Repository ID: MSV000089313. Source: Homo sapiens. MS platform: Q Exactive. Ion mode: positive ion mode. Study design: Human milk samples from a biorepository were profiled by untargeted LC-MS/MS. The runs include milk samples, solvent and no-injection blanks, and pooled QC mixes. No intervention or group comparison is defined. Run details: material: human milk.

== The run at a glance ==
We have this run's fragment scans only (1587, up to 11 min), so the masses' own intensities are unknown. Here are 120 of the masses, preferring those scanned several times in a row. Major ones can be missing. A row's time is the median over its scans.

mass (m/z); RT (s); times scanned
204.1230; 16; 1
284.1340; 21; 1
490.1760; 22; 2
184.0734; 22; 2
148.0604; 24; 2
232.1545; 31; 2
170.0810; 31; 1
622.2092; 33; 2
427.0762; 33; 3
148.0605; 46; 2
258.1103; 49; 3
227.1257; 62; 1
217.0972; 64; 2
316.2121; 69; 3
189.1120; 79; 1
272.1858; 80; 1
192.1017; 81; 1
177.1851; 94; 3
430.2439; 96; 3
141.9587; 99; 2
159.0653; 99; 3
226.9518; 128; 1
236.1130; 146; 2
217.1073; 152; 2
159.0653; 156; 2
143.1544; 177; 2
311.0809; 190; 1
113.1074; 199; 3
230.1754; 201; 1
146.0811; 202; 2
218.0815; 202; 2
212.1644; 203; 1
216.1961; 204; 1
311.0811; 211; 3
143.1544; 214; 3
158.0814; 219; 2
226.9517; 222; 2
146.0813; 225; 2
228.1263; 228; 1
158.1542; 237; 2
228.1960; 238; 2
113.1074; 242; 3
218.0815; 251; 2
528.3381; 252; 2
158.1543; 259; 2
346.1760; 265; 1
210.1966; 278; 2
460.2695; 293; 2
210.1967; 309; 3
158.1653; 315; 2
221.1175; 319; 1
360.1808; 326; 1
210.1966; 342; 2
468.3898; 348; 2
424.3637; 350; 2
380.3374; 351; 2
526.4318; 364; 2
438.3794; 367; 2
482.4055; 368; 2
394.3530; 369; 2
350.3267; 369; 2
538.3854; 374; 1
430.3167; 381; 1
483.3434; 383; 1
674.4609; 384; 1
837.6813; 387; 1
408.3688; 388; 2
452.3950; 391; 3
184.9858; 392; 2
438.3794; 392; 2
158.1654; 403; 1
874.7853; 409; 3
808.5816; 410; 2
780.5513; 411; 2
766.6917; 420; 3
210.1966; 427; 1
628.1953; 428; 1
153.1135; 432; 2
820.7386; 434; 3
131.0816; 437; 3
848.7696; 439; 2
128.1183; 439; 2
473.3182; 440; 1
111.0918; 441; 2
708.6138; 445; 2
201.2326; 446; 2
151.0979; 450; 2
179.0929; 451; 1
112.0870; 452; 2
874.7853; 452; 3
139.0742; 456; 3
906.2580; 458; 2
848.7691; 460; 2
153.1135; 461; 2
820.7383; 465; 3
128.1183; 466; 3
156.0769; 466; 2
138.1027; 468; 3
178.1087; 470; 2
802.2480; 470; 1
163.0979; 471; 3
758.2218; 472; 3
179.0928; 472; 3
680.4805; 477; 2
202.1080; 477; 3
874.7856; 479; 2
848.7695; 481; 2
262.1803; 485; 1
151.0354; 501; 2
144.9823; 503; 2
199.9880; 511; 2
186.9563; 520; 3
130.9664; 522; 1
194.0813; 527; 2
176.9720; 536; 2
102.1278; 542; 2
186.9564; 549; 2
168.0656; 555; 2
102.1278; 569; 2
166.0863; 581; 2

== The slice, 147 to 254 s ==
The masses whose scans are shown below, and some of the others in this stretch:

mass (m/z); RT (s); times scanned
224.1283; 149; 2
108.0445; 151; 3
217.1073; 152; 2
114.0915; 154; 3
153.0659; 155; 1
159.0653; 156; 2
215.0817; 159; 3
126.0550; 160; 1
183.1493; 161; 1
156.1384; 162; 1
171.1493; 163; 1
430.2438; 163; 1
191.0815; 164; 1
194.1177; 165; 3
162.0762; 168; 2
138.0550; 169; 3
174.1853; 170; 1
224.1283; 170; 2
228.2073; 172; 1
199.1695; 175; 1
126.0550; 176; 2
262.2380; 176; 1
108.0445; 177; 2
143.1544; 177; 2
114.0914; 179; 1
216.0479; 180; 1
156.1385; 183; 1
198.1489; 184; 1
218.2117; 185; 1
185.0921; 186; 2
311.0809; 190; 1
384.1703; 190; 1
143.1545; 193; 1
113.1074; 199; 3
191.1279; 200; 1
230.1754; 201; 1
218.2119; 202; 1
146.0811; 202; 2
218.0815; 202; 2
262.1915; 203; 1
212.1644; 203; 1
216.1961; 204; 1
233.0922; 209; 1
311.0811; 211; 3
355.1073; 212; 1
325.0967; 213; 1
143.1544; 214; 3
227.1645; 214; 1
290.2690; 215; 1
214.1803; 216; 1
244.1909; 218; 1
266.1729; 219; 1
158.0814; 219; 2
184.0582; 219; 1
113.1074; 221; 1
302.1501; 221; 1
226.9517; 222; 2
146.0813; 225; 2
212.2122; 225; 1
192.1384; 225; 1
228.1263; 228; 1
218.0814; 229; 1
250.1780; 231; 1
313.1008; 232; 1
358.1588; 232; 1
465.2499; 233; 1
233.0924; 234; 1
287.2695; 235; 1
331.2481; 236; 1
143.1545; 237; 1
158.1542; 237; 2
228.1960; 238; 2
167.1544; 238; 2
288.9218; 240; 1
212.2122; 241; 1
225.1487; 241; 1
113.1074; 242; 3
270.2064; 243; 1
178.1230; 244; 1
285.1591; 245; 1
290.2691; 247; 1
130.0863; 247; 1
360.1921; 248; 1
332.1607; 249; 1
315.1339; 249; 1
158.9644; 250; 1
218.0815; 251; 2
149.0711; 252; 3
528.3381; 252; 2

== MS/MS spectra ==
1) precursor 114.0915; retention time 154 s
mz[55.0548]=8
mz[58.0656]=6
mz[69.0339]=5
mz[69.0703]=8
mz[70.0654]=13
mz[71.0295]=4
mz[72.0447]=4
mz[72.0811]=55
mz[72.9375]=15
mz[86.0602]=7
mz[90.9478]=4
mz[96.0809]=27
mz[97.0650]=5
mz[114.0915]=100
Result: Ion formula C6H12NO+; adduct and structure open.
Annotated peaks: m/z 55.0548 C4H7+ (loss of C2H5NO); m/z 58.0656 C3H8N+ (loss of C3H4O); m/z 69.0339 C4H5O+ (loss of C2H7N); m/z 69.0703 C5H9+ (loss of CH3NO); m/z 70.0654 C4H8N+ (loss of C2H4O); m/z 72.0447 C3H6NO+ (loss of C3H6); m/z 72.0811 C4H10N+ (loss of C2H2O); m/z 86.0602 C4H8NO+ (loss of C2H4); m/z 96.0809 C6H10N+ (loss of H2O); m/z 97.0650 C6H9O+ (loss of NH3); m/z 114.0915 C6H12NO+ (precursor)

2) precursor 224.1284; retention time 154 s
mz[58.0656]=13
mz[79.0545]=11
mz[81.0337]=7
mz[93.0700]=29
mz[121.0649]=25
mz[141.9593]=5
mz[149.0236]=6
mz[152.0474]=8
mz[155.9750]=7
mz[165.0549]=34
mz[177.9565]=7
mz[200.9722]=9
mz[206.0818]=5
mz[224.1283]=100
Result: Ion formula C12H18NO3+; adduct and structure open.
Annotated peaks: m/z 58.0656 C3H8N+ (loss of C9H10O3); m/z 79.0545 C6H7+ (loss of C6H11NO3); m/z 81.0337 C5H5O+ (loss of C7H13NO2); m/z 93.0700 C7H9+ (loss of C5H9NO3); m/z 121.0649 C8H9O+ (loss of C4H9NO2); m/z 152.0474 C8H8O3+•; m/z 165.0549 C9H9O3+ (loss of C3H9N); m/z 224.1283 C12H18NO3+ (precursor)

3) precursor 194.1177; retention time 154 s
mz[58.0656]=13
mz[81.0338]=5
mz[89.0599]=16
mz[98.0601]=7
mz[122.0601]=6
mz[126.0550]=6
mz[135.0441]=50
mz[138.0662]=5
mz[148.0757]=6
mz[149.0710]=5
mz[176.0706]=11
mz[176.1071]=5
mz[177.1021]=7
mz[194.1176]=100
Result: Ion formula C11H16NO2+; adduct and structure open.
Chance of each structure: (3-carboxyphenyl)methyl-trimethylazanium, C[N+](C)(C)Cc1cccc(C(=O)O)c1 as [M]+ 0.22; (4-carboxyphenyl)methyl-trimethylazanium, C[N+](C)(C)Cc1ccc(C(=O)O)cc1 as [M]+ 0.15; 1,3-Benzodioxolylbutanamine, CCC(N)Cc1ccc2c(c1)OCO2 as [M+H]+ 0.08; C[N+](C)(C)Cc1ccc2c(c1)OCO2 as [M]+ (in silico) 0.03; none of these 0.52
Annotated peaks: m/z 58.0656 C3H8N+ (loss of C8H8O2); m/z 81.0338 C5H5O+ (loss of C6H11NO); m/z 98.0601 C5H8NO+ (loss of C6H8O); m/z 122.0601 C7H8NO+ (loss of C4H8O); m/z 126.0550 C6H8NO2+ (loss of C5H8); m/z 135.0441 C8H7O2+ (loss of C3H9N); m/z 148.0757 C9H10NO+ (loss of C2H6O); m/z 176.1071 C11H14NO+ (loss of H2O); m/z 194.1176 C11H16NO2+ (precursor)

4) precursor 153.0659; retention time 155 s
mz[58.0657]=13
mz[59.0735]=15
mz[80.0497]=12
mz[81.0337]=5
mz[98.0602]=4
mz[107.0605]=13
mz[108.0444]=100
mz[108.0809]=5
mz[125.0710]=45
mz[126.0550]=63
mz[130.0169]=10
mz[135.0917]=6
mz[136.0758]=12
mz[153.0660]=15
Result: Ion C7H9N2O2+, likely [M+H]+ of C7H8N2O2; structure open.
Annotated peaks: m/z 80.0497 C5H6N+ (loss of C2H3NO2); m/z 81.0337 C5H5O+ (loss of C2H4N2O); m/z 98.0602 C5H8NO+ (loss of C2HNO); m/z 107.0605 C6H7N2+ (loss of CH2O2); m/z 108.0444 C6H6NO+ (loss of CH3NO); m/z 125.0710 C6H9N2O+ (loss of CO); m/z 126.0550 C6H8NO2+ (loss of HCN); m/z 153.0660 C7H9N2O2+ (precursor)

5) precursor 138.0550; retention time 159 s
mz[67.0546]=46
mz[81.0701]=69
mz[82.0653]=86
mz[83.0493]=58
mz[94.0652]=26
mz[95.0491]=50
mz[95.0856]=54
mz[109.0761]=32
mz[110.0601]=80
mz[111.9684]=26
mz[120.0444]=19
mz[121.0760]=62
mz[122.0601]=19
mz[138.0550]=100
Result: Ion formula C7H8NO2+; adduct and structure open.
Annotated peaks: m/z 67.0546 C5H7+ (loss of C2HNO2); m/z 82.0653 C5H8N+ (loss of C2O2); m/z 83.0493 C5H7O+ (loss of C2HNO); m/z 94.0652 C6H8N+ (loss of CO2); m/z 95.0491 C6H7O+ (loss of HNCO); m/z 110.0601 C6H8NO+ (loss of CO); m/z 120.0444 C7H6NO+ (loss of H2O); m/z 138.0550 C7H8NO2+ (precursor)

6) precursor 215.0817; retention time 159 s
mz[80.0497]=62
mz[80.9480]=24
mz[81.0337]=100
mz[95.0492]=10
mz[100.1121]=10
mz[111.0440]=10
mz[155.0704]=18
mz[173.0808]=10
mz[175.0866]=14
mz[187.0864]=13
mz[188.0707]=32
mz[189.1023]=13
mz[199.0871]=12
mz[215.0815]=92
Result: Ion formula C12H11N2O2+; adduct and structure open.
Annotated peaks: m/z 80.0497 C5H6N+ (loss of C7H5NO2); m/z 81.0337 C5H5O+ (loss of C7H6N2O); m/z 95.0492 C6H7O+ (loss of C6H4N2O); m/z 111.0440 C6H7O2+ (loss of C6H4N2); m/z 187.0864 C11H11N2O+ (loss of CO); m/z 188.0707 C11H10NO2+ (loss of HCN); m/z 215.0815 C12H11N2O2+ (precursor)

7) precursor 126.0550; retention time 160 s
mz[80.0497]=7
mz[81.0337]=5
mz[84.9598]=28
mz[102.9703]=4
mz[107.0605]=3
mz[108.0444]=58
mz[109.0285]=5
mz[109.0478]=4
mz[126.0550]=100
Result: Ion C6H8NO2+, likely [M+H]+ of C6H7NO2; structure open.
Chance of each structure for C6H7NO2 [M+H]+: 4-aminobenzene-1,3-diol, Nc1ccc(O)cc1O 0.11; 4-Aminocatechol, Nc1ccc(O)c(O)c1 0.11; 3-aminobenzene-1,2-diol, Nc1cccc(O)c1O 0.07; 2-aminobenzene-1,3-diol, Nc1c(O)cccc1O 0.05; aminohydroquinone, Nc1cc(O)ccc1O 0.04; none of these 0.62
Annotated peaks: m/z 80.0497 C5H6N+ (loss of CH2O2); m/z 81.0337 C5H5O+ (loss of CH3NO); m/z 108.0444 C6H6NO+ (loss of H2O); m/z 109.0285 C6H5O2+ (loss of NH3); m/z 126.0550 C6H8NO2+ (precursor)

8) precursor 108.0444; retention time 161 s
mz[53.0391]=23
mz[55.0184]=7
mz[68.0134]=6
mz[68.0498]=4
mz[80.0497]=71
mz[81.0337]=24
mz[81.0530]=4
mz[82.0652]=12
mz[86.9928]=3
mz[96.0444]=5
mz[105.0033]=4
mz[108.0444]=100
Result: Ion formula C6H6NO+; adduct and structure open.
Annotated peaks: m/z 53.0391 C4H5+ (loss of C2HNO); m/z 55.0184 C3H3O+ (loss of C3H3N); m/z 68.0134 C3H2NO+ (loss of C3H4); m/z 80.0497 C5H6N+ (loss of CO); m/z 81.0337 C5H5O+ (loss of HCN); m/z 108.0444 C6H6NO+ (precursor)

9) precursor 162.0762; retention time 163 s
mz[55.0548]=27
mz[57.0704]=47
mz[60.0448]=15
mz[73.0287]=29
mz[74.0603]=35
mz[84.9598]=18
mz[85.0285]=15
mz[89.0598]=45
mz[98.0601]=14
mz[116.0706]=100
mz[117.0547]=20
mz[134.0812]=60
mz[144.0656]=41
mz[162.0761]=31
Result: Ion formula C6H12NO4+; adduct and structure open.
Annotated peaks: m/z 55.0548 C4H7+ (loss of C2H5NO4); m/z 57.0704 C4H9+ (loss of C2H3NO4); m/z 60.0448 C2H6NO+ (loss of C4H6O3); m/z 73.0287 C3H5O2+ (loss of C3H7NO2); m/z 74.0603 C3H8NO+ (loss of C3H4O3); m/z 85.0285 C4H5O2+ (loss of C2H7NO2); m/z 89.0598 C4H9O2+ (loss of C2H3NO2); m/z 98.0601 C5H8NO+ (loss of CH2O2 + H2O); m/z 116.0706 C5H10NO2+ (loss of CH2O2); m/z 117.0547 C5H9O3+ (loss of CH3NO); m/z 134.0812 C5H12NO3+ (loss of CO); m/z 144.0656 C6H10NO3+ (loss of H2O); m/z 162.0761 C6H12NO4+ (precursor)

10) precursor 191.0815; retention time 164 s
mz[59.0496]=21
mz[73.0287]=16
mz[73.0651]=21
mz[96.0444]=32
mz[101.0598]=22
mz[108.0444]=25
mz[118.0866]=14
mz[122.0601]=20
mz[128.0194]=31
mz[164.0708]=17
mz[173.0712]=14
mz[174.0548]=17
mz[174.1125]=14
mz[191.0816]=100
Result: Ion formula C10H11N2O2+; adduct and structure open.
Annotated peaks: m/z 59.0496 C3H7O+ (loss of C7H4N2O); m/z 73.0287 C3H5O2+ (loss of C7H6N2); m/z 96.0444 C5H6NO+ (loss of C5H5NO); m/z 108.0444 C6H6NO+ (loss of C4H5NO); m/z 122.0601 C7H8NO+ (loss of C3H3NO); m/z 164.0708 C9H10NO2+ (loss of HCN); m/z 173.0712 C10H9N2O+ (loss of H2O); m/z 174.0548 C10H8NO2+ (loss of NH3); m/z 191.0816 C10H11N2O2+ (precursor)

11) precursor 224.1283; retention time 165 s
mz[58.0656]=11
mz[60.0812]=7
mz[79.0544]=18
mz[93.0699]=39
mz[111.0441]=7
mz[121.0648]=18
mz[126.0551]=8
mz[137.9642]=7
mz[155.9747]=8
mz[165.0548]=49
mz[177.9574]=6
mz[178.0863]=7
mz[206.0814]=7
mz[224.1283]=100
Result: Ion formula C12H18NO3+; adduct and structure open.
Annotated peaks: m/z 58.0656 C3H8N+ (loss of C9H10O3); m/z 60.0812 C3H10N+ (loss of C9H8O3); m/z 79.0544 C6H7+ (loss of C6H11NO3); m/z 93.0699 C7H9+ (loss of C5H9NO3); m/z 111.0441 C6H7O2+ (loss of C6H11NO); m/z 121.0648 C8H9O+ (loss of C4H9NO2); m/z 126.0551 C6H8NO2+ (loss of C6H10O); m/z 165.0548 C9H9O3+ (loss of C3H9N); m/z 178.0863 C10H12NO2+ (loss of C2H6O); m/z 224.1283 C12H18NO3+ (precursor)

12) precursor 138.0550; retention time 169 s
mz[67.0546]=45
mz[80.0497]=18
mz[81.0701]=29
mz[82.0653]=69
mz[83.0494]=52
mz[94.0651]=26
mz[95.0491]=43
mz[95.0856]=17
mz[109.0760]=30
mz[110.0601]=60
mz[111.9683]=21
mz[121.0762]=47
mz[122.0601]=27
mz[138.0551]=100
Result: Ion formula C7H8NO2+; adduct and structure open.
Annotated peaks: m/z 67.0546 C5H7+ (loss of C2HNO2); m/z 80.0497 C5H6N+ (loss of C2H2O2); m/z 82.0653 C5H8N+ (loss of C2O2); m/z 83.0494 C5H7O+ (loss of C2HNO); m/z 94.0651 C6H8N+ (loss of CO2); m/z 95.0491 C6H7O+ (loss of HNCO); m/z 110.0601 C6H8NO+ (loss of CO); m/z 138.0551 C7H8NO2+ (precursor)

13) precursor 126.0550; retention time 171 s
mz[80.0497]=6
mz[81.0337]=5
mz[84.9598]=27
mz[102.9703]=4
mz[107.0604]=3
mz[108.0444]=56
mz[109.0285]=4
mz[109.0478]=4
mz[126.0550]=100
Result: Ion C6H8NO2+, likely [M+H]+ of C6H7NO2; structure open. Class: Phenols.
Chance of each structure for C6H7NO2 [M+H]+: 4-aminobenzene-1,3-diol, Nc1ccc(O)cc1O 0.11; 4-Aminocatechol, Nc1ccc(O)c(O)c1 0.11; 3-aminobenzene-1,2-diol, Nc1cccc(O)c1O 0.07; 2-aminobenzene-1,3-diol, Nc1c(O)cccc1O 0.05; aminohydroquinone, Nc1cc(O)ccc1O 0.04; none of these 0.62
Annotated peaks: m/z 80.0497 C5H6N+ (loss of CH2O2); m/z 81.0337 C5H5O+ (loss of CH3NO); m/z 108.0444 C6H6NO+ (loss of H2O); m/z 109.0285 C6H5O2+ (loss of NH3); m/z 126.0550 C6H8NO2+ (precursor)

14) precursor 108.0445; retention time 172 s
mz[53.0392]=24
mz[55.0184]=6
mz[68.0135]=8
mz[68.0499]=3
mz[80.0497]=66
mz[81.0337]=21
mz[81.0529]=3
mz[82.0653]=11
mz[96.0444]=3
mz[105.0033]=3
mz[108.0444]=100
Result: Ion formula C6H6NO+; adduct and structure open.
Chance of each structure: 3-amino-4-hydroxycyclohexa-2,5-dien-1-one, NC1=CC(=O)C=CC1O as [M+H-H2O]+ 0.09; Pyridine-3-carbaldehyde, O=Cc1cccnc1 as [M+H]+ 0.05; none of these 0.86
Annotated peaks: m/z 53.0392 C4H5+ (loss of C2HNO); m/z 55.0184 C3H3O+ (loss of C3H3N); m/z 68.0135 C3H2NO+ (loss of C3H4); m/z 80.0497 C5H6N+ (loss of CO); m/z 81.0337 C5H5O+ (loss of HCN); m/z 108.0444 C6H6NO+ (precursor)

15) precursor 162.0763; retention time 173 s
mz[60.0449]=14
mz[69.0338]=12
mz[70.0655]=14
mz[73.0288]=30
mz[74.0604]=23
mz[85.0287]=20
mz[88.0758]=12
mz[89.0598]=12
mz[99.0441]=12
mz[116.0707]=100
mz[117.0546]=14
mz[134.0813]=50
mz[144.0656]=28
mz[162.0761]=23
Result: Ion formula C6H12NO4+; adduct and structure open.
Annotated peaks: m/z 60.0449 C2H6NO+ (loss of C4H6O3); m/z 69.0338 C4H5O+ (loss of C2H7NO3); m/z 70.0655 C4H8N+ (loss of C2H4O4); m/z 73.0288 C3H5O2+ (loss of C3H7NO2); m/z 74.0604 C3H8NO+ (loss of C3H4O3); m/z 85.0287 C4H5O2+ (loss of C2H7NO2); m/z 88.0758 C4H10NO+ (loss of C2H2O3); m/z 89.0598 C4H9O2+ (loss of C2H3NO2); m/z 99.0441 C5H7O2+ (loss of CH5NO2); m/z 116.0707 C5H10NO2+ (loss of CH2O2); m/z 117.0546 C5H9O3+ (loss of CH3NO); m/z 134.0813 C5H12NO3+ (loss of CO); m/z 144.0656 C6H10NO3+ (loss of H2O); m/z 162.0761 C6H12NO4+ (precursor)

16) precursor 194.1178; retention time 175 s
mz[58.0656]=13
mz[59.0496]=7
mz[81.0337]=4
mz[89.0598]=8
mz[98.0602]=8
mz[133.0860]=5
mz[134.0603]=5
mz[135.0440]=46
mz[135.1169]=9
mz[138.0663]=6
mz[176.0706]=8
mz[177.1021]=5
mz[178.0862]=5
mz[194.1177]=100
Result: Ion formula C11H16NO2+; adduct and structure open.
Annotated peaks: m/z 58.0656 C3H8N+ (loss of C8H8O2); m/z 59.0496 C3H7O+ (loss of C8H9NO); m/z 81.0337 C5H5O+ (loss of C6H11NO); m/z 98.0602 C5H8NO+ (loss of C6H8O); m/z 134.0603 C8H8NO+ (loss of C3H8O); m/z 135.0440 C8H7O2+ (loss of C3H9N); m/z 135.1169 C10H15+ (loss of CHNO2); m/z 178.0862 C10H12NO2+ (loss of CH4); m/z 194.1177 C11H16NO2+ (precursor)

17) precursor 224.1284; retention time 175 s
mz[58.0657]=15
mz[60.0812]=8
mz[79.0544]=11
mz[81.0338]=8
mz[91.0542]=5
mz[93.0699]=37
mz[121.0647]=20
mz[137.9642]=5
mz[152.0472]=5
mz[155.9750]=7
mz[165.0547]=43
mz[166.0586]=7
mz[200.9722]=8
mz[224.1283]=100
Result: Ion formula C12H18NO3+; adduct and structure open.
Annotated peaks: m/z 58.0657 C3H8N+ (loss of C9H10O3); m/z 60.0812 C3H10N+ (loss of C9H8O3); m/z 79.0544 C6H7+ (loss of C6H11NO3); m/z 81.0338 C5H5O+ (loss of C7H13NO2); m/z 91.0542 C7H7+ (loss of C5H11NO3); m/z 93.0699 C7H9+ (loss of C5H9NO3); m/z 121.0647 C8H9O+ (loss of C4H9NO2); m/z 152.0472 C8H8O3+•; m/z 165.0547 C9H9O3+ (loss of C3H9N); m/z 224.1283 C12H18NO3+ (precursor)

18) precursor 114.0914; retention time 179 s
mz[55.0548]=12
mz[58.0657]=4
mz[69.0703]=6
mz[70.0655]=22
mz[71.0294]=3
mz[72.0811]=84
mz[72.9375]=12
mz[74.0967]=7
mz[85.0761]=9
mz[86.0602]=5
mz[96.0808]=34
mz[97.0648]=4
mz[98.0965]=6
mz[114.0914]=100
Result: Ion formula C6H12NO+; adduct and structure open.
Annotated peaks: m/z 55.0548 C4H7+ (loss of C2H5NO); m/z 58.0657 C3H8N+ (loss of C3H4O); m/z 69.0703 C5H9+ (loss of CH3NO); m/z 70.0655 C4H8N+ (loss of C2H4O); m/z 72.0811 C4H10N+ (loss of C2H2O); m/z 86.0602 C4H8NO+ (loss of C2H4); m/z 96.0808 C6H10N+ (loss of H2O); m/z 97.0648 C6H9O+ (loss of NH3); m/z 114.0914 C6H12NO+ (precursor)

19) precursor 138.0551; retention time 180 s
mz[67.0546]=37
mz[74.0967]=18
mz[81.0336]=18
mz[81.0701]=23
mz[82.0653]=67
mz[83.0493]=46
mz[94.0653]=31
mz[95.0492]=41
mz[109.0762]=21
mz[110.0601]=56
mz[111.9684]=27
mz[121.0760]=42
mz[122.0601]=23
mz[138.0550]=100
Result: Ion formula C7H8NO2+; adduct and structure open.
Annotated peaks: m/z 67.0546 C5H7+ (loss of C2HNO2); m/z 81.0336 C5H5O+ (loss of C2H3NO); m/z 82.0653 C5H8N+ (loss of C2O2); m/z 83.0493 C5H7O+ (loss of C2HNO); m/z 94.0653 C6H8N+ (loss of CO2); m/z 95.0492 C6H7O+ (loss of HNCO); m/z 110.0601 C6H8NO+ (loss of CO); m/z 138.0550 C7H8NO2+ (precursor)

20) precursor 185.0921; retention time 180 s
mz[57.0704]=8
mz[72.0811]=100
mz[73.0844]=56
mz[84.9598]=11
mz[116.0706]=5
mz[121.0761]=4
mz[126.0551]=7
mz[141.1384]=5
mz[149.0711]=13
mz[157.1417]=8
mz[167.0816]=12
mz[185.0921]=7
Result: Ion formula C8H13N2O3+; adduct and structure open.
Chance of each structure for C8H12N2O3 [M+H]+: 4-pyrazin-2-ylbutane-1,2,3-triol, OCC(O)C(O)Cc1cnccn1 0.14; none of these 0.86
Annotated peaks: m/z 57.0704 C4H9+ (loss of C4H4N2O3); m/z 72.0811 C4H10N+ (loss of C4H3NO3); m/z 116.0706 C5H10NO2+ (loss of C3H3NO); m/z 121.0761 C7H9N2+ (loss of CH2O2 + H2O); m/z 126.0551 C6H8NO2+ (loss of C2H5NO); m/z 149.0711 C8H9N2O+ (loss of 2 H2O); m/z 167.0816 C8H11N2O2+ (loss of H2O); m/z 185.0921 C8H13N2O3+ (precursor)

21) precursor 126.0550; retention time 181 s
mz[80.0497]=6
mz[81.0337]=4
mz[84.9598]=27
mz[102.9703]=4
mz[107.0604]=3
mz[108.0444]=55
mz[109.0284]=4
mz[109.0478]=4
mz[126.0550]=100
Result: Ion C6H8NO2+, likely [M+H]+ of C6H7NO2; structure open.
Chance of each structure for C6H7NO2 [M+H]+: 4-aminobenzene-1,3-diol, Nc1ccc(O)cc1O 0.06; 4-Aminocatechol, Nc1ccc(O)c(O)c1 0.06; 3-aminobenzene-1,2-diol, Nc1cccc(O)c1O 0.06; 2-aminobenzene-1,3-diol, Nc1c(O)cccc1O 0.05; aminohydroquinone, Nc1cc(O)ccc1O 0.04; none of these 0.73
Annotated peaks: m/z 80.0497 C5H6N+ (loss of CH2O2); m/z 81.0337 C5H5O+ (loss of CH3NO); m/z 108.0444 C6H6NO+ (loss of H2O); m/z 109.0284 C6H5O2+ (loss of NH3); m/z 126.0550 C6H8NO2+ (precursor)

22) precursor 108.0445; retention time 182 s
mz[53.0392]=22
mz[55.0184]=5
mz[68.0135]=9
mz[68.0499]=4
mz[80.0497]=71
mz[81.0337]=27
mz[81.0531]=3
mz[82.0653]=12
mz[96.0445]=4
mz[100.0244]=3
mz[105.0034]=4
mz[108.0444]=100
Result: Ion formula C6H6NO+; adduct and structure open.
Chance of each structure: 3-amino-4-hydroxycyclohexa-2,5-dien-1-one, NC1=CC(=O)C=CC1O as [M+H-H2O]+ 0.18; Pyridine-3-carbaldehyde, O=Cc1cccnc1 as [M+H]+ 0.05; none of these 0.77
Annotated peaks: m/z 53.0392 C4H5+ (loss of C2HNO); m/z 55.0184 C3H3O+ (loss of C3H3N); m/z 68.0135 C3H2NO+ (loss of C3H4); m/z 80.0497 C5H6N+ (loss of CO); m/z 81.0337 C5H5O+ (loss of HCN); m/z 108.0444 C6H6NO+ (precursor)

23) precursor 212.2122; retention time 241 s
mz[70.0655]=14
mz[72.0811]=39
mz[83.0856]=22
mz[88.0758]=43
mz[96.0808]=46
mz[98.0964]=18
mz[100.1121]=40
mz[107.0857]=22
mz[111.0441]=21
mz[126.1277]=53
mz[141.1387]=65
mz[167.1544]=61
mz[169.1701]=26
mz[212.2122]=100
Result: Best ion formula, uncertain: C12H26N3+. Another ion of the same compound would help confirm this.
Annotated peaks: m/z 70.0655 C4H8N+ (loss of C8H18N2); m/z 72.0811 C4H10N+ (loss of C8H16N2); m/z 83.0856 C6H11+ (loss of C6H15N3); m/z 96.0808 C6H10N+ (loss of C6H16N2); m/z 98.0964 C6H12N+ (loss of C6H14N2); m/z 100.1121 C6H14N+ (loss of C6H12N2); m/z 107.0857 C8H11+; m/z 126.1277 C8H16N+ (loss of C4H10N2); m/z 141.1387 C8H17N2+ (loss of C4H9N); m/z 167.1544 C10H19N2+ (loss of C2H7N); m/z 169.1701 C10H21N2+ (loss of C2H5N); m/z 212.2122 C12H26N3+ (precursor)

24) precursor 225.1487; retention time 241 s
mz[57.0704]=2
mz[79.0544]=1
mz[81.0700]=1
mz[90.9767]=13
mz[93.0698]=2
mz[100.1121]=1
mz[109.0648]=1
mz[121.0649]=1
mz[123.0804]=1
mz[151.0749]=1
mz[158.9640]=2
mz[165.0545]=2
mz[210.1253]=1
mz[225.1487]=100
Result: Ion C13H21O3+, likely [M+H]+ of C13H20O3; structure open.

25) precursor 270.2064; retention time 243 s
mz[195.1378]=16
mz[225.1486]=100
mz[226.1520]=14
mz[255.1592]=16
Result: Best ion formula, uncertain: C15H28NO3+.
Annotated peaks: m/z 195.1378 C12H19O2+ (loss of C3H9NO); m/z 225.1486 C13H21O3+ (loss of C2H7N)

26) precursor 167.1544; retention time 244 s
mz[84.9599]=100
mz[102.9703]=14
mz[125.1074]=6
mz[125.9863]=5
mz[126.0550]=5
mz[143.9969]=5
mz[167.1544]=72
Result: Best ion formula, uncertain: C10H19N2+. Another ion of the same compound would help confirm this. Some main peaks are unassigned, so the spectrum may be mixed.

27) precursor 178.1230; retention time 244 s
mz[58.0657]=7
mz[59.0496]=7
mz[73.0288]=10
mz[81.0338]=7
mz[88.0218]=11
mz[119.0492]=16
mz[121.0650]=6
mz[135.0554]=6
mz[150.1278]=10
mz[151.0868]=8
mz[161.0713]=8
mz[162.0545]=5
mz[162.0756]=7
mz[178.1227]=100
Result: Ion C11H16NO+, likely [M+H]+ of C11H15NO; structure open.

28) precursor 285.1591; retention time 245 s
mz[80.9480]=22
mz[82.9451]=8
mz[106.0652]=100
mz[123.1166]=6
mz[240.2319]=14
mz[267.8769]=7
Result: By mass alone: 123.1166 C9H15+, 106.0652 C7H8N+. Tentative formulas, best first: C17H21N2O2+ 0.14.

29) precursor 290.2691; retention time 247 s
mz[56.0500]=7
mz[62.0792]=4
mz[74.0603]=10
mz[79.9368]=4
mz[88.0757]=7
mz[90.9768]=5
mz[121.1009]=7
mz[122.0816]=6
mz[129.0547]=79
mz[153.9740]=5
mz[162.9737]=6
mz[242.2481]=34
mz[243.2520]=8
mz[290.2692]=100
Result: Ion formula C16H36NO3+; adduct and structure open.

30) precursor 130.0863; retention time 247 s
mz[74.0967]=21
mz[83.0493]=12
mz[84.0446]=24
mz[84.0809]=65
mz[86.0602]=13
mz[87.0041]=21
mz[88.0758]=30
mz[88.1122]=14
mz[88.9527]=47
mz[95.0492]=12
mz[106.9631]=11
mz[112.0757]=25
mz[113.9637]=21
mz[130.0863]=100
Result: Ion C6H12NO2+, likely [M+H]+ of C6H11NO2; structure open.
Annotated peaks: m/z 74.0967 C4H12N+ (loss of C2O2); m/z 83.0493 C5H7O+ (loss of CH5NO); m/z 84.0446 C4H6NO+ (loss of C2H6O); m/z 84.0809 C5H10N+ (loss of CH2O2); m/z 86.0602 C4H8NO+ (loss of C2H4O); m/z 88.0758 C4H10NO+ (loss of C2H2O); m/z 95.0492 C6H7O+ (loss of H2O + NH3); m/z 112.0757 C6H10NO+ (loss of H2O); m/z 130.0863 C6H12NO2+ (precursor)

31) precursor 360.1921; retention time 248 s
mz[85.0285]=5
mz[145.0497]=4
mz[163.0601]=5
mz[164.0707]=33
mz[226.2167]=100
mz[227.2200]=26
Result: Best ion formula, uncertain: C19H26N3O4+. A better scan would help confirm this. Some main peaks are unassigned, so the spectrum may be mixed.

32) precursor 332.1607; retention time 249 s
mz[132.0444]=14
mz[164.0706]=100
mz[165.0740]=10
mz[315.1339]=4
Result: Likely COC(=O)Nc1ccc(Cc2ccc(NC(=O)OC)cc2)cc1 (C17H18N2O4, [M+NH4]+). Class: Benzene and substituted derivatives.
Chance of each structure for C17H18N2O4 [M+NH4]+: COC(=O)Nc1ccc(Cc2ccc(NC(=O)OC)cc2)cc1 0.80; none of these 0.20
Annotated peaks: m/z 132.0444 C8H6NO+; m/z 164.0706 C9H10NO2+ from *Cc1ccc(NC(=O)OC)cc1; m/z 315.1339 C17H19N2O4+ (loss of NH3)

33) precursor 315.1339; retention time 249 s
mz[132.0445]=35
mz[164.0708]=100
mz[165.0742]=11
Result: Appears at about the same time as scan 32, and the two masses fit one molecule, C17H18N2O4, as [M+NH4]+ there and [M+H]+ here. Likely COC(=O)Nc1ccc(Cc2ccc(NC(=O)OC)cc2)cc1 (C17H18N2O4, [M+H]+).
Chance of each structure for C17H18N2O4 [M+H]+: COC(=O)Nc1ccc(Cc2ccc(NC(=O)OC)cc2)cc1 0.74; none of these 0.26
Annotated peaks: m/z 132.0445 C8H6NO+ (loss of C9H13NO3); m/z 164.0708 C9H10NO2+ from *Cc1ccc(NC(=O)OC)cc1

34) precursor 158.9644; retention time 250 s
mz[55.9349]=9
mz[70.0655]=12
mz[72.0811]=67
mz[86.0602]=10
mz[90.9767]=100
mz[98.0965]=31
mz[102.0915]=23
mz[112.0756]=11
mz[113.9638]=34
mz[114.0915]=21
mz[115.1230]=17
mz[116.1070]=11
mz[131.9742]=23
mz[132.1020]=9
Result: Reads as salt cluster ion. A better scan would help confirm this.

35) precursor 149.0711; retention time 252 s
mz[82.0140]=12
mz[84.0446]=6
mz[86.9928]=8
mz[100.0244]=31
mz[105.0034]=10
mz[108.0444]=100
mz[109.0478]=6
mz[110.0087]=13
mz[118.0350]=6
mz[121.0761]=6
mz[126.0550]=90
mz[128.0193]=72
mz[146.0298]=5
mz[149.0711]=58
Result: Ion formula C8H9N2O+; adduct and structure open. Some main peaks are unassigned, so the spectrum may be mixed.

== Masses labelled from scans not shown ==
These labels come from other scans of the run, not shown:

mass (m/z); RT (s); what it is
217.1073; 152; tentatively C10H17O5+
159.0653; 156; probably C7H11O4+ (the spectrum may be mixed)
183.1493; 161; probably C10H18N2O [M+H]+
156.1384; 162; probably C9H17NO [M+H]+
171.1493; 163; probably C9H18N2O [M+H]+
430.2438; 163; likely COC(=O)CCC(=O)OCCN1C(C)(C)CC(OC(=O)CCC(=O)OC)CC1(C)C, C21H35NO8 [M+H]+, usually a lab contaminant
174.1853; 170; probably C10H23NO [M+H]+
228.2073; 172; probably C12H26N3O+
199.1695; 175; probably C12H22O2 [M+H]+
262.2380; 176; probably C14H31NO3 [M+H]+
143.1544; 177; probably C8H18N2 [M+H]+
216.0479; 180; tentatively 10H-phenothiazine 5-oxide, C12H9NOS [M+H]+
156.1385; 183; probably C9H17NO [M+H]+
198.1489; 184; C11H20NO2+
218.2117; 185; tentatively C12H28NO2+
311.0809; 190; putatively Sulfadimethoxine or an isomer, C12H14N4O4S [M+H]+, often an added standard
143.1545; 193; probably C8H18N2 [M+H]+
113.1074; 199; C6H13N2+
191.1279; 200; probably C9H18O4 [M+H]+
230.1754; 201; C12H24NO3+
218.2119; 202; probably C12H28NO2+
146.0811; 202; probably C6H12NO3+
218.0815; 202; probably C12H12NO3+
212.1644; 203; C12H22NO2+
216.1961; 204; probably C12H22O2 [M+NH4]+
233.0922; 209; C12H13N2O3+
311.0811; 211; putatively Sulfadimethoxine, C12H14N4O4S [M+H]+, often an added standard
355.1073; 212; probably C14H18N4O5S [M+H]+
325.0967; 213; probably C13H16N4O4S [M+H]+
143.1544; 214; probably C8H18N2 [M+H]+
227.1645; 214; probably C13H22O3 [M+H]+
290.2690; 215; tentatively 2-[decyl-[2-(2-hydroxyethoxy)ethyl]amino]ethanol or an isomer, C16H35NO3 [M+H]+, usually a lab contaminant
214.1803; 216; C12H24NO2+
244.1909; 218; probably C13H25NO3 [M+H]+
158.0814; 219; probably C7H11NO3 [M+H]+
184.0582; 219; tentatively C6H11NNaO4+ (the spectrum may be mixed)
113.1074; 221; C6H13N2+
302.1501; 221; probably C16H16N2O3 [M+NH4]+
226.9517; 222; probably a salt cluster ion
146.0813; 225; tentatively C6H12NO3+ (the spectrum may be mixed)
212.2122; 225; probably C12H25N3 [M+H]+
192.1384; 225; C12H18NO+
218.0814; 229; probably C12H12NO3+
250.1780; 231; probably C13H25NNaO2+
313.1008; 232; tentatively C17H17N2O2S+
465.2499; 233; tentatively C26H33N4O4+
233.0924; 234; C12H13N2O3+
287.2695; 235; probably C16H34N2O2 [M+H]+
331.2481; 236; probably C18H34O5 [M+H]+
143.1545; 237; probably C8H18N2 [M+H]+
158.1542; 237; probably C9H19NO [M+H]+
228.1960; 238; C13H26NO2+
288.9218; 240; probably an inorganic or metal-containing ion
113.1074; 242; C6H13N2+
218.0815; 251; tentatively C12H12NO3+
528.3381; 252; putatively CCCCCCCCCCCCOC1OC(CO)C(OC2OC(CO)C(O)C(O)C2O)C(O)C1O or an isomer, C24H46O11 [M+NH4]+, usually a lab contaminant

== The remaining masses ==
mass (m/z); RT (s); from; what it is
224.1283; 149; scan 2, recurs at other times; C12H18NO3+ (perhaps background, or a peak's tail)
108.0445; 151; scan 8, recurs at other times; C6H6NO+ (perhaps background, or a peak's tail)
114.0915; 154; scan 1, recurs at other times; C6H12NO+ (perhaps background, or a peak's tail)
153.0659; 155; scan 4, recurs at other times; probably C7H8N2O2 [M+H]+ (perhaps background, or a peak's tail)
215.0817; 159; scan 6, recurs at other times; C12H11N2O2+ (perhaps background, or a peak's tail)
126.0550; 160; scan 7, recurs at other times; probably C6H7NO2 [M+H]+ (perhaps background, or a peak's tail)
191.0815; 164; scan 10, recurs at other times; C10H11N2O2+ (perhaps background, or a peak's tail)
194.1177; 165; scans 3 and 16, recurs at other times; C11H16NO2+ (perhaps background, or a peak's tail)
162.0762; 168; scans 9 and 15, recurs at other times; C6H12NO4+ (perhaps background, or a peak's tail)
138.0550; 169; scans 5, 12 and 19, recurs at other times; C7H8NO2+ (perhaps background, or a peak's tail)
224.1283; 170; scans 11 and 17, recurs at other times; C12H18NO3+ (perhaps background, or a peak's tail)
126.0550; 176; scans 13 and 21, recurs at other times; probably C6H7NO2 [M+H]+ (perhaps background, or a peak's tail)
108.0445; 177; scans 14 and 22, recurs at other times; C6H6NO+ (perhaps background, or a peak's tail)
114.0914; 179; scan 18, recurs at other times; C6H12NO+ (perhaps background, or a peak's tail)
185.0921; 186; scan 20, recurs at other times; C8H13N2O3+ (perhaps background, or a peak's tail)
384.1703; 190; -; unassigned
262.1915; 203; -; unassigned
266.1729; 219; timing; probably [M+Na]+ of the molecule that gives 244.1909 (C13H25NO3)
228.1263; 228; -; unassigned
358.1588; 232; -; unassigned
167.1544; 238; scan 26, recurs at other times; tentatively C10H19N2+ (the spectrum may be mixed) (perhaps background, or a peak's tail)
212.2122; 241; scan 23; tentatively C12H26N3+
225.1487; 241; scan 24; probably C13H20O3 [M+H]+
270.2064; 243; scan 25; tentatively C15H28NO3+
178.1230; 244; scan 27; probably C11H15NO [M+H]+
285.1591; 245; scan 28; unassigned
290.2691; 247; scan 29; probably C16H36NO3+
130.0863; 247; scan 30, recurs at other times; probably C6H11NO2 [M+H]+ (perhaps background, or a peak's tail)
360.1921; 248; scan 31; tentatively C19H26N3O4+ (the spectrum may be mixed)
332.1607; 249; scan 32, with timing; probably [M+NH4]+ of the molecule that gives 315.1339 (likely COC(=O)Nc1ccc(Cc2ccc(NC(=O)OC)cc2)cc1), usually a lab contaminant
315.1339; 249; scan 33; likely COC(=O)Nc1ccc(Cc2ccc(NC(=O)OC)cc2)cc1, C17H18N2O4 [M+H]+, usually a lab contaminant
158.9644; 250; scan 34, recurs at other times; probably a salt cluster ion (perhaps background, or a peak's tail)
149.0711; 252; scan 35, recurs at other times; probably C8H9N2O+ (the spectrum may be mixed) (perhaps background, or a peak's tail)

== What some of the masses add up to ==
- At 218 s, 2 masses probably come from one molecule, C13H25NO3: 244.1909 [M+H]+ and 266.1729 [M+Na]+.
- At 249 s, 2 masses probably come from one molecule, likely COC(=O)Nc1ccc(Cc2ccc(NC(=O)OC)cc2)cc1 (C17H18N2O4), usually a lab contaminant: 315.1339 [M+H]+ and 332.1607 [M+NH4]+.